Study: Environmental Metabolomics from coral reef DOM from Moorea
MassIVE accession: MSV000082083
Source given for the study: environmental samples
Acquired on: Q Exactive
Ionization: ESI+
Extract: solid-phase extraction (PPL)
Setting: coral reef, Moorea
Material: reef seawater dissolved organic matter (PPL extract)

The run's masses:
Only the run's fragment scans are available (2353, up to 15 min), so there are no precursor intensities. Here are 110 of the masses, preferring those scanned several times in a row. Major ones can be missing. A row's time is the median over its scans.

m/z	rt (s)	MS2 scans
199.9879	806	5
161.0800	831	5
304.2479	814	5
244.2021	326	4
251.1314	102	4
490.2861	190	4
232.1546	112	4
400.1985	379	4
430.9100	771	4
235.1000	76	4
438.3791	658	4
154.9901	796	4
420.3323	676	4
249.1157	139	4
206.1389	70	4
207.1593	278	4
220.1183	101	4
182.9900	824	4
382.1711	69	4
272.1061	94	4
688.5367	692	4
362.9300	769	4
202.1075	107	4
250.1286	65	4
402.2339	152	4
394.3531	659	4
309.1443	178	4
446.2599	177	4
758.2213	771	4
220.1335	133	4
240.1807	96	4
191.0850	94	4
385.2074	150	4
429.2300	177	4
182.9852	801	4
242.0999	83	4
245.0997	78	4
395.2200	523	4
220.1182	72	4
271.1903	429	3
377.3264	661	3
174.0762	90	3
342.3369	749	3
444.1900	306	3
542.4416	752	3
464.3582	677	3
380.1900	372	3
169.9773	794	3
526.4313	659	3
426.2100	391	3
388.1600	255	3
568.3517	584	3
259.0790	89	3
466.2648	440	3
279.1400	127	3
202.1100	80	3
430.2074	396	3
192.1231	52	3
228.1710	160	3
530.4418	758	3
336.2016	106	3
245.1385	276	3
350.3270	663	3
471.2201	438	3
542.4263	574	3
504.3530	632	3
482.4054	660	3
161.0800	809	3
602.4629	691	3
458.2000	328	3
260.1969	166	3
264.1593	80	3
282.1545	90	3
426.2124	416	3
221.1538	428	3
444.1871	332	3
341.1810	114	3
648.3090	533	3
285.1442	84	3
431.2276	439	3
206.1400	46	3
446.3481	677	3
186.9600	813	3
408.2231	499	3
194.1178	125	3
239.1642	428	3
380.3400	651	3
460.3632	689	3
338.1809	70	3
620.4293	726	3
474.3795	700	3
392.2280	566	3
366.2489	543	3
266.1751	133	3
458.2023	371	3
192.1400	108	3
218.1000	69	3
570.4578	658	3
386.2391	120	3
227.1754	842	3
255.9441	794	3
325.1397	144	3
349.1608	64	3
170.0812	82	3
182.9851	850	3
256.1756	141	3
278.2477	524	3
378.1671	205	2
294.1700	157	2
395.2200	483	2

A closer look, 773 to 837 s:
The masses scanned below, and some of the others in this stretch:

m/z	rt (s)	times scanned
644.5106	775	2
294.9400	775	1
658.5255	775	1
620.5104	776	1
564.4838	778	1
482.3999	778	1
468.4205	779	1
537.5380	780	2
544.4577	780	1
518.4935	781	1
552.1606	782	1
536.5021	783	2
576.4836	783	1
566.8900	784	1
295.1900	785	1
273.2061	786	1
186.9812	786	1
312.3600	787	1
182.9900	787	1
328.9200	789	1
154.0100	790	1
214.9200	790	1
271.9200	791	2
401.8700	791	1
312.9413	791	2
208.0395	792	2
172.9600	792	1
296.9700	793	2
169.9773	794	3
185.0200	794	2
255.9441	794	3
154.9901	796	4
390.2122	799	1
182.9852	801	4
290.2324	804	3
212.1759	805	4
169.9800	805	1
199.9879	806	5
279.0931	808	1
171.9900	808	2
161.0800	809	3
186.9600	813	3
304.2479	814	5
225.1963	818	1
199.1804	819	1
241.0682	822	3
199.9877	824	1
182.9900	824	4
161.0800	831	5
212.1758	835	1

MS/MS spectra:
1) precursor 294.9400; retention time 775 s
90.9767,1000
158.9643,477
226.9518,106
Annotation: Reads as salt cluster ion.

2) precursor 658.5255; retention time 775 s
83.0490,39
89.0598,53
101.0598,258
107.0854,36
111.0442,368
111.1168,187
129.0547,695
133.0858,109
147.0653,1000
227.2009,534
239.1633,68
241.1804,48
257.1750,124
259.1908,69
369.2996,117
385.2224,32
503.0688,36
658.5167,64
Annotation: Best ion formula, uncertain: C37H72NO8+.
Peaks:
m/z 101.0598 C5H9O2+
m/z 111.0442 C6H7O2+
m/z 111.1168 C8H15+
m/z 129.0547 C6H9O3+
m/z 147.0653 C6H11O4+
m/z 227.2009 C14H27O2+
m/z 239.1633 C14H23O3+
m/z 241.1804 C14H25O3+
m/z 257.1750 C14H25O4+
m/z 259.1908 C14H27O4+
m/z 369.2996 C22H41O4+

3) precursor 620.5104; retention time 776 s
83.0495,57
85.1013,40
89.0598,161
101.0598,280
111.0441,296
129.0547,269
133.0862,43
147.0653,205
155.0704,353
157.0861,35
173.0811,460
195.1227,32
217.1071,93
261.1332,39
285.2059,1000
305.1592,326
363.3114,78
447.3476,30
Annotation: Best ion formula, uncertain: C34H70NO8+. The call may need more than this one scan.
Chance of each structure for C34H66O8 [M+NH4]+:
CCCCCCCCCCCC(=O)OCCOCCOCCOCCOCCOC(=O)CCCCCCCCCCC (0.30)
not listed (0.70)
Peaks:
m/z 83.0495 C5H7O+
m/z 101.0598 C5H9O2+
m/z 111.0441 C6H7O2+
m/z 129.0547 C6H9O3+
m/z 147.0653 C6H11O4+
m/z 155.0704 C8H11O3+
m/z 173.0811 C8H13O4+
m/z 217.1071 C10H17O5+
m/z 285.2059 C16H29O4+
m/z 305.1592 C14H25O7+
m/z 363.3114 C20H43O5+

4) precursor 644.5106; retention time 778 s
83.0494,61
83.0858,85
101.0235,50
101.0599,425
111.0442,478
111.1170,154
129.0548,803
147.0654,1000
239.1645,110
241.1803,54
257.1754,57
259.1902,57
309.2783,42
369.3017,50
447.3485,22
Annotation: Candidate ion formulas, none certain: C36H70NO8+, score 0.70. Assuming C36H70NO8+: fragment formulas: 309.2783 C20H37O2+, 259.1902 C14H27O4+, 257.1754 C14H25O4+, 241.1803 C14H25O3+, 239.1645 C14H23O3+, 147.0654 C6H11O4+, 129.0548 C6H9O3+, 111.1170 C8H15+, 111.0442 C6H7O2+, 101.0599 C5H9O2+, 101.0235 C4H5O3+, 83.0858 C6H11+, 83.0494 C5H7O+.

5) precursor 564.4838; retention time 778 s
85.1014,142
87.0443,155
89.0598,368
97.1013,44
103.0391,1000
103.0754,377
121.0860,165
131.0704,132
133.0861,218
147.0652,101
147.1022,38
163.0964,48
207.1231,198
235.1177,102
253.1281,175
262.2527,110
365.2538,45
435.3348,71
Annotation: Candidate ion formulas, none certain: C31H66NO7+, score 0.75. If right, neutral C31H62O7, [M+NH4]+. Assuming C31H66NO7+: assigned ions: 365.2538 C18H37O7+, 262.2527 C18H32N+, 253.1281 C10H21O7+, 235.1177 C10H19O6+, 207.1231 C9H19O5+, 163.0964 C7H15O4+, 147.0652 C6H11O4+, 131.0704 C6H11O3+, 121.0860 C5H13O3+, 103.0754 C5H11O2+, 103.0391 C4H7O3+, 97.1013 C7H13+, 87.0443 C4H7O2+, 85.1014 C6H13+.

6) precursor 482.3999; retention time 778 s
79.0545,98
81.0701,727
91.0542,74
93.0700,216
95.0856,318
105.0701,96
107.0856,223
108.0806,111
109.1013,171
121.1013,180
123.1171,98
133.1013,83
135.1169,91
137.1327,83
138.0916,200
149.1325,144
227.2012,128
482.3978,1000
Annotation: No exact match. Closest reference: Protopanaxadiol, CC(C)=CCCC(C)(O)C1CCC2(C)C1C(O)CC1C3(C)CCC(O)C(C)(C)C3CCC12C ([M+H-2H2O]+ 425.3778), shifted by +57.0215 (+C2H3NO). Ion formula C32H52NO2+. The formula is firmer than the structure.
Peaks:
m/z 79.0545 C6H7+
m/z 81.0701 C6H9+
m/z 91.0542 C7H7+
m/z 93.0700 C7H9+
m/z 95.0856 C7H11+
m/z 105.0701 C8H9+
m/z 107.0856 C8H11+
m/z 109.1013 C8H13+
m/z 121.1013 C9H13+
m/z 123.1171 C9H15+
m/z 133.1013 C10H13+
m/z 135.1169 C10H15+
m/z 137.1327 C10H17+
m/z 138.0916 C8H12NO+
m/z 149.1325 C11H17+
m/z 482.3978 precursor

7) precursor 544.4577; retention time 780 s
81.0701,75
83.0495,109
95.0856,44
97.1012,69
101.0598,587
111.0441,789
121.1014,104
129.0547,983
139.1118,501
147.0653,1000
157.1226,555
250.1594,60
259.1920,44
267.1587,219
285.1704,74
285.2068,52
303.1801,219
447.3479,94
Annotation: Candidate ion formulas, none certain: C31H62NO6+, score 0.89. If right, neutral C31H58O6, [M+NH4]+. Assuming C31H62NO6+: assigned ions: 303.1801 C15H27O6+, 285.2068 C16H29O4+, 285.1704 C15H25O5+, 267.1587 C15H23O4+, 157.1226 C9H17O2+, 147.0653 C6H11O4+, 139.1118 C9H15O+, 129.0547 C6H9O3+, 121.1014 C9H13+, 111.0441 C6H7O2+, 101.0598 C5H9O2+, 97.1012 C7H13+, 95.0856 C7H11+, 83.0495 C5H7O+, 81.0701 C6H9+.

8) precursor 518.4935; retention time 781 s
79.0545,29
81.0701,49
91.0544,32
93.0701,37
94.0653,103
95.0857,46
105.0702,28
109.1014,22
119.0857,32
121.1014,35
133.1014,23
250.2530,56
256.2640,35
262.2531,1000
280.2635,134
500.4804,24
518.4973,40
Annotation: Likely formula C34H65NO3 ([M+H-H2O]+, ion C34H64NO2+).
Peaks:
m/z 81.0701 C6H9+
m/z 94.0653 C6H8N+
m/z 95.0857 C7H11+
m/z 250.2530 C17H32N+
m/z 262.2531 C18H32N+
m/z 280.2635 C18H34NO+
m/z 518.4973 precursor

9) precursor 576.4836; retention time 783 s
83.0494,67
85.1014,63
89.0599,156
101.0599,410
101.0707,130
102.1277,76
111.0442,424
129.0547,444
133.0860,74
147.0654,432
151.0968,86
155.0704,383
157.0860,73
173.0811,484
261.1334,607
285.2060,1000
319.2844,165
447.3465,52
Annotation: Best ion formula, uncertain: C32H66NO7+. Another ion of the same compound would help confirm this.
Peaks:
m/z 83.0494 C5H7O+
m/z 85.1014 C6H13+
m/z 101.0599 C5H9O2+
m/z 102.1277 C6H16N+
m/z 111.0442 C6H7O2+
m/z 129.0547 C6H9O3+
m/z 147.0654 C6H11O4+
m/z 151.0968 C6H15O4+
m/z 155.0704 C8H11O3+
m/z 157.0860 C8H13O3+
m/z 173.0811 C8H13O4+
m/z 261.1334 C12H21O6+
m/z 285.2060 C16H29O4+
m/z 319.2844 C18H39O4+

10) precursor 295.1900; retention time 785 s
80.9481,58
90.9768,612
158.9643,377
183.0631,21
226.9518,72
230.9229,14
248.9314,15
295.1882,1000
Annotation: Reads as inorganic or metal-containing ion.

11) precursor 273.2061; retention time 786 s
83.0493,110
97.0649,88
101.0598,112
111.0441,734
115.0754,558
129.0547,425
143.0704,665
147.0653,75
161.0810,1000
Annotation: Likely formula C15H28O4 ([M+H]+, ion C15H29O4+). Likely class: Fatty Acyls.
Peaks:
m/z 83.0493 C5H7O+
m/z 97.0649 C6H9O+
m/z 101.0598 C5H9O2+
m/z 111.0441 C6H7O2+
m/z 115.0754 C6H11O2+
m/z 129.0547 C6H9O3+
m/z 143.0704 C7H11O3+
m/z 147.0653 C6H11O4+
m/z 161.0810 C7H13O4+

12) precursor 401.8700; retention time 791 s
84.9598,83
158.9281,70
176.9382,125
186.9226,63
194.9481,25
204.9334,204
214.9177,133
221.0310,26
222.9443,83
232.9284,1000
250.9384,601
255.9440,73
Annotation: Reads as inorganic or metal-containing ion.

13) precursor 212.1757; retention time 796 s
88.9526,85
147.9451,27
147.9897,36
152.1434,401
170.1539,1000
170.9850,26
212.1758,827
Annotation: Likely formula C11H21N3O ([M+H]+, ion C11H22N3O+).
Peaks:
m/z 152.1434 C10H18N+ (loss of CH4N2O)
m/z 170.1539 C10H20NO+ (loss of CH2N2)
m/z 212.1758 precursor

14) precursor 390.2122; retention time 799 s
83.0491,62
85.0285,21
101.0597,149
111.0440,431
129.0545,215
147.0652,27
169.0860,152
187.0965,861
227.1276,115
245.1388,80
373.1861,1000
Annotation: Composition C18H32NO8+; not identified further. Likely class: Carboxylic acids and derivatives.
Peaks:
m/z 83.0491 C5H7O+
m/z 101.0597 C5H9O2+
m/z 111.0440 C6H7O2+
m/z 129.0545 C6H9O3+
m/z 169.0860 C9H13O3+
m/z 187.0965 C9H15O4+
m/z 227.1276 C12H19O4+
m/z 245.1388 C12H21O5+
m/z 373.1861 C18H29O8+ (loss of NH3)

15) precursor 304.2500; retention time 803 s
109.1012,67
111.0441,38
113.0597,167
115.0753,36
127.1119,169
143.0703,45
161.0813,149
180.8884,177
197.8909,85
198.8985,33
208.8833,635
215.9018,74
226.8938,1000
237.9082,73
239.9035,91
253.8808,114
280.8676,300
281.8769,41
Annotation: Small ions: 161.0813 C7H13O4+, 127.1119 C8H15O+.

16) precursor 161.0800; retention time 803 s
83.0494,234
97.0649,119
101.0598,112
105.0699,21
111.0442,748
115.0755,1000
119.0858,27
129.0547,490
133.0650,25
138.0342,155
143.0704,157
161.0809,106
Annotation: Losses from the precursor: H2O to 143.0704, CH4O to 129.0547, CH2O2 to 115.0755, CH2O2 + H2O to 97.0649. Small ions: 143.0704 C7H11O3+, 129.0547 C6H9O3+, 115.0755 C6H11O2+, 101.0598 C5H9O2+, 97.0649 C6H9O+, 83.0494 C5H7O+.

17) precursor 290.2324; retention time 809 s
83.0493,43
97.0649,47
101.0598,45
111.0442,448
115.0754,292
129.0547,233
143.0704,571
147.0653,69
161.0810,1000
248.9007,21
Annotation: Likely formula C15H28O4 ([M+NH4]+, ion C15H32NO4+).
Peaks:
m/z 83.0493 C5H7O+
m/z 97.0649 C6H9O+
m/z 101.0598 C5H9O2+
m/z 111.0442 C6H7O2+
m/z 115.0754 C6H11O2+
m/z 129.0547 C6H9O3+
m/z 143.0704 C7H11O3+
m/z 147.0653 C6H11O4+
m/z 161.0810 C7H13O4+

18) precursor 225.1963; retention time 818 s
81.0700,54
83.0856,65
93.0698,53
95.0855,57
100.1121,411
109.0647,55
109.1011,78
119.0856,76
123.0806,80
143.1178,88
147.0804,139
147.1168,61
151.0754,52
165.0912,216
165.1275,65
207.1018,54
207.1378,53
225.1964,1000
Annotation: [M+H]+ of C13H24N2O; probably Dicyclohexylurea, O=C(NC1CCCCC1)NC1CCCCC1 or a near isomer.
Chance of each structure for C13H24N2O [M+H]+:
Dicyclohexylurea, O=C(NC1CCCCC1)NC1CCCCC1 (0.43)
not listed (0.57)
Peaks:
m/z 81.0700 C6H9+
m/z 83.0856 C6H11+
m/z 93.0698 C7H9+
m/z 95.0855 C7H11+
m/z 100.1121 C6H14N+
m/z 109.0647 C7H9O+
m/z 109.1011 C8H13+
m/z 119.0856 C9H11+
m/z 123.0806 C8H11O+
m/z 143.1178 C7H15N2O+ (loss of C6H10)
m/z 147.1168 C11H15+
m/z 165.1275 C11H17O+ (loss of C2H8N2)
m/z 225.1964 precursor

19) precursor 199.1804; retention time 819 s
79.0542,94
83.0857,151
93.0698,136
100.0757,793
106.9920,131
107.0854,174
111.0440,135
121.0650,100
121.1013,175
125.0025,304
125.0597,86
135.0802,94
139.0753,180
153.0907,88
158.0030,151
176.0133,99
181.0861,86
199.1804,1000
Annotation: Likely formula C11H22N2O ([M+H]+, ion C11H23N2O+). This scan alone may not settle the call.
Peaks:
m/z 79.0542 C6H7+
m/z 83.0857 C6H11+
m/z 93.0698 C7H9+
m/z 100.0757 C5H10NO+ (loss of C6H13N)
m/z 107.0854 C8H11+
m/z 121.1013 C9H13+
m/z 199.1804 precursor

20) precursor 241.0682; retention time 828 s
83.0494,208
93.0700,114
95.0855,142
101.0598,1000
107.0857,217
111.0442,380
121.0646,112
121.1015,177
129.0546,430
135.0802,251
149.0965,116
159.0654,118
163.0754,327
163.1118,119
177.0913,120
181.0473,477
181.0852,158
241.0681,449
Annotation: Likely formula C9H14O6 ([M+Na]+, ion C9H14NaO6+).
Peaks:
m/z 83.0494 C5H7O+
m/z 93.0700 C7H9+
m/z 95.0855 C7H11+
m/z 101.0598 C5H9O2+
m/z 111.0442 C6H7O2+
m/z 121.0646 C8H9O+
m/z 129.0546 C6H9O3+
m/z 159.0654 C7H11O4+ (loss of C2H3NaO2)
m/z 181.0473 C7H10NaO4+ (loss of C2H4O2)
m/z 241.0681 precursor

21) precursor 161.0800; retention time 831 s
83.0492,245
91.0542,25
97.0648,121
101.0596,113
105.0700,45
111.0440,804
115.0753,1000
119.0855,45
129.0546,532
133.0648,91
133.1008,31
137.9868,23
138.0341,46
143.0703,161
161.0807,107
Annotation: Losses from the precursor: H2O to 143.0703, CH4O to 129.0546, CH2O2 to 115.0753, CH2O2 + H2O to 97.0648. Small ions: 143.0703 C7H11O3+, 129.0546 C6H9O3+, 115.0753 C6H11O2+, 101.0596 C5H9O2+, 97.0648 C6H9O+, 83.0492 C5H7O+.

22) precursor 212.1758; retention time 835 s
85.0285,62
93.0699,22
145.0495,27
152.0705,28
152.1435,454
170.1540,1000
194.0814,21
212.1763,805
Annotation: Likely formula C11H21N3O ([M+H]+, ion C11H22N3O+).
Peaks:
m/z 152.1435 C10H18N+ (loss of CH4N2O)
m/z 170.1540 C10H20NO+ (loss of CH2N2)
m/z 212.1763 precursor

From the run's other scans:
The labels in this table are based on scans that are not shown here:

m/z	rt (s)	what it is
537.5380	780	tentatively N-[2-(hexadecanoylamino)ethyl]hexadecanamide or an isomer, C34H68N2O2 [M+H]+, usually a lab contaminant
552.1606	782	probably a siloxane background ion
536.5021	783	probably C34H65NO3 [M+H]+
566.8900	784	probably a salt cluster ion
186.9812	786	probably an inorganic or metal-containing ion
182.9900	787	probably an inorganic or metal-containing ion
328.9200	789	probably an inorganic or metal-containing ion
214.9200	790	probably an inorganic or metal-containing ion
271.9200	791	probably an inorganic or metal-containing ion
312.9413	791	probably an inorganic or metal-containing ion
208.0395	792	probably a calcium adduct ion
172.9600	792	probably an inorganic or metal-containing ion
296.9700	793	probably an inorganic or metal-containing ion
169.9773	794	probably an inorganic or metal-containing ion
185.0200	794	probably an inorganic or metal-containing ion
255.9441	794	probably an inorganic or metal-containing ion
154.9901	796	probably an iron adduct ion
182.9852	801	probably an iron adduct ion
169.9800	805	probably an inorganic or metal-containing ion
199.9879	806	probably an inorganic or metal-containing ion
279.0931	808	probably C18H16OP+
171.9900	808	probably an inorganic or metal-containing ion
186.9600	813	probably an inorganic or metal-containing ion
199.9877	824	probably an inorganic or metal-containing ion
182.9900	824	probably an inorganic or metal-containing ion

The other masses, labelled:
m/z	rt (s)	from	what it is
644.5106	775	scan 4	unassigned
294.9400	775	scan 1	probably a salt cluster ion
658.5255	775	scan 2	tentatively C37H72NO8+
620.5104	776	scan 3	tentatively C34H70NO8+
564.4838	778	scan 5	unassigned
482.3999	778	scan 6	C32H52NO2+
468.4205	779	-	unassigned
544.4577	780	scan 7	unassigned
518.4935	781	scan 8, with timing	probably [M+H-H2O]+ of the molecule that gives 536.5021 (C34H65NO3)
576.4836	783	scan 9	tentatively C32H66NO7+
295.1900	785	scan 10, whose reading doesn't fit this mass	unassigned
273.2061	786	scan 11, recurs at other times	probably C15H28O4 [M+H]+ (perhaps background, or a peak's tail)
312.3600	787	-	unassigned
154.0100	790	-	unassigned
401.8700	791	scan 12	probably an inorganic or metal-containing ion
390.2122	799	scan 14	C18H32NO8+
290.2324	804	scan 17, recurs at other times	probably C15H28O4 [M+NH4]+ (perhaps background, or a peak's tail)
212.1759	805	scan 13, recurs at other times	probably C11H21N3O [M+H]+ (perhaps background, or a peak's tail)
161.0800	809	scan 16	unassigned
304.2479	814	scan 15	unassigned
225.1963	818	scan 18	likely Dicyclohexylurea or an isomer, C13H24N2O [M+H]+, usually a lab contaminant
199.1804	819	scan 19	probably C11H22N2O [M+H]+
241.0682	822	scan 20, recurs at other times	probably C9H14O6 [M+Na]+ (perhaps background, or a peak's tail)
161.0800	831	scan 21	unassigned
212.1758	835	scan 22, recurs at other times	probably C11H21N3O [M+H]+ (perhaps background, or a peak's tail)

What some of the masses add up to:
- At 783 s, 2 masses probably come from one molecule, C34H65NO3: 536.5021 [M+H]+ and 518.4935 [M+H-H2O]+.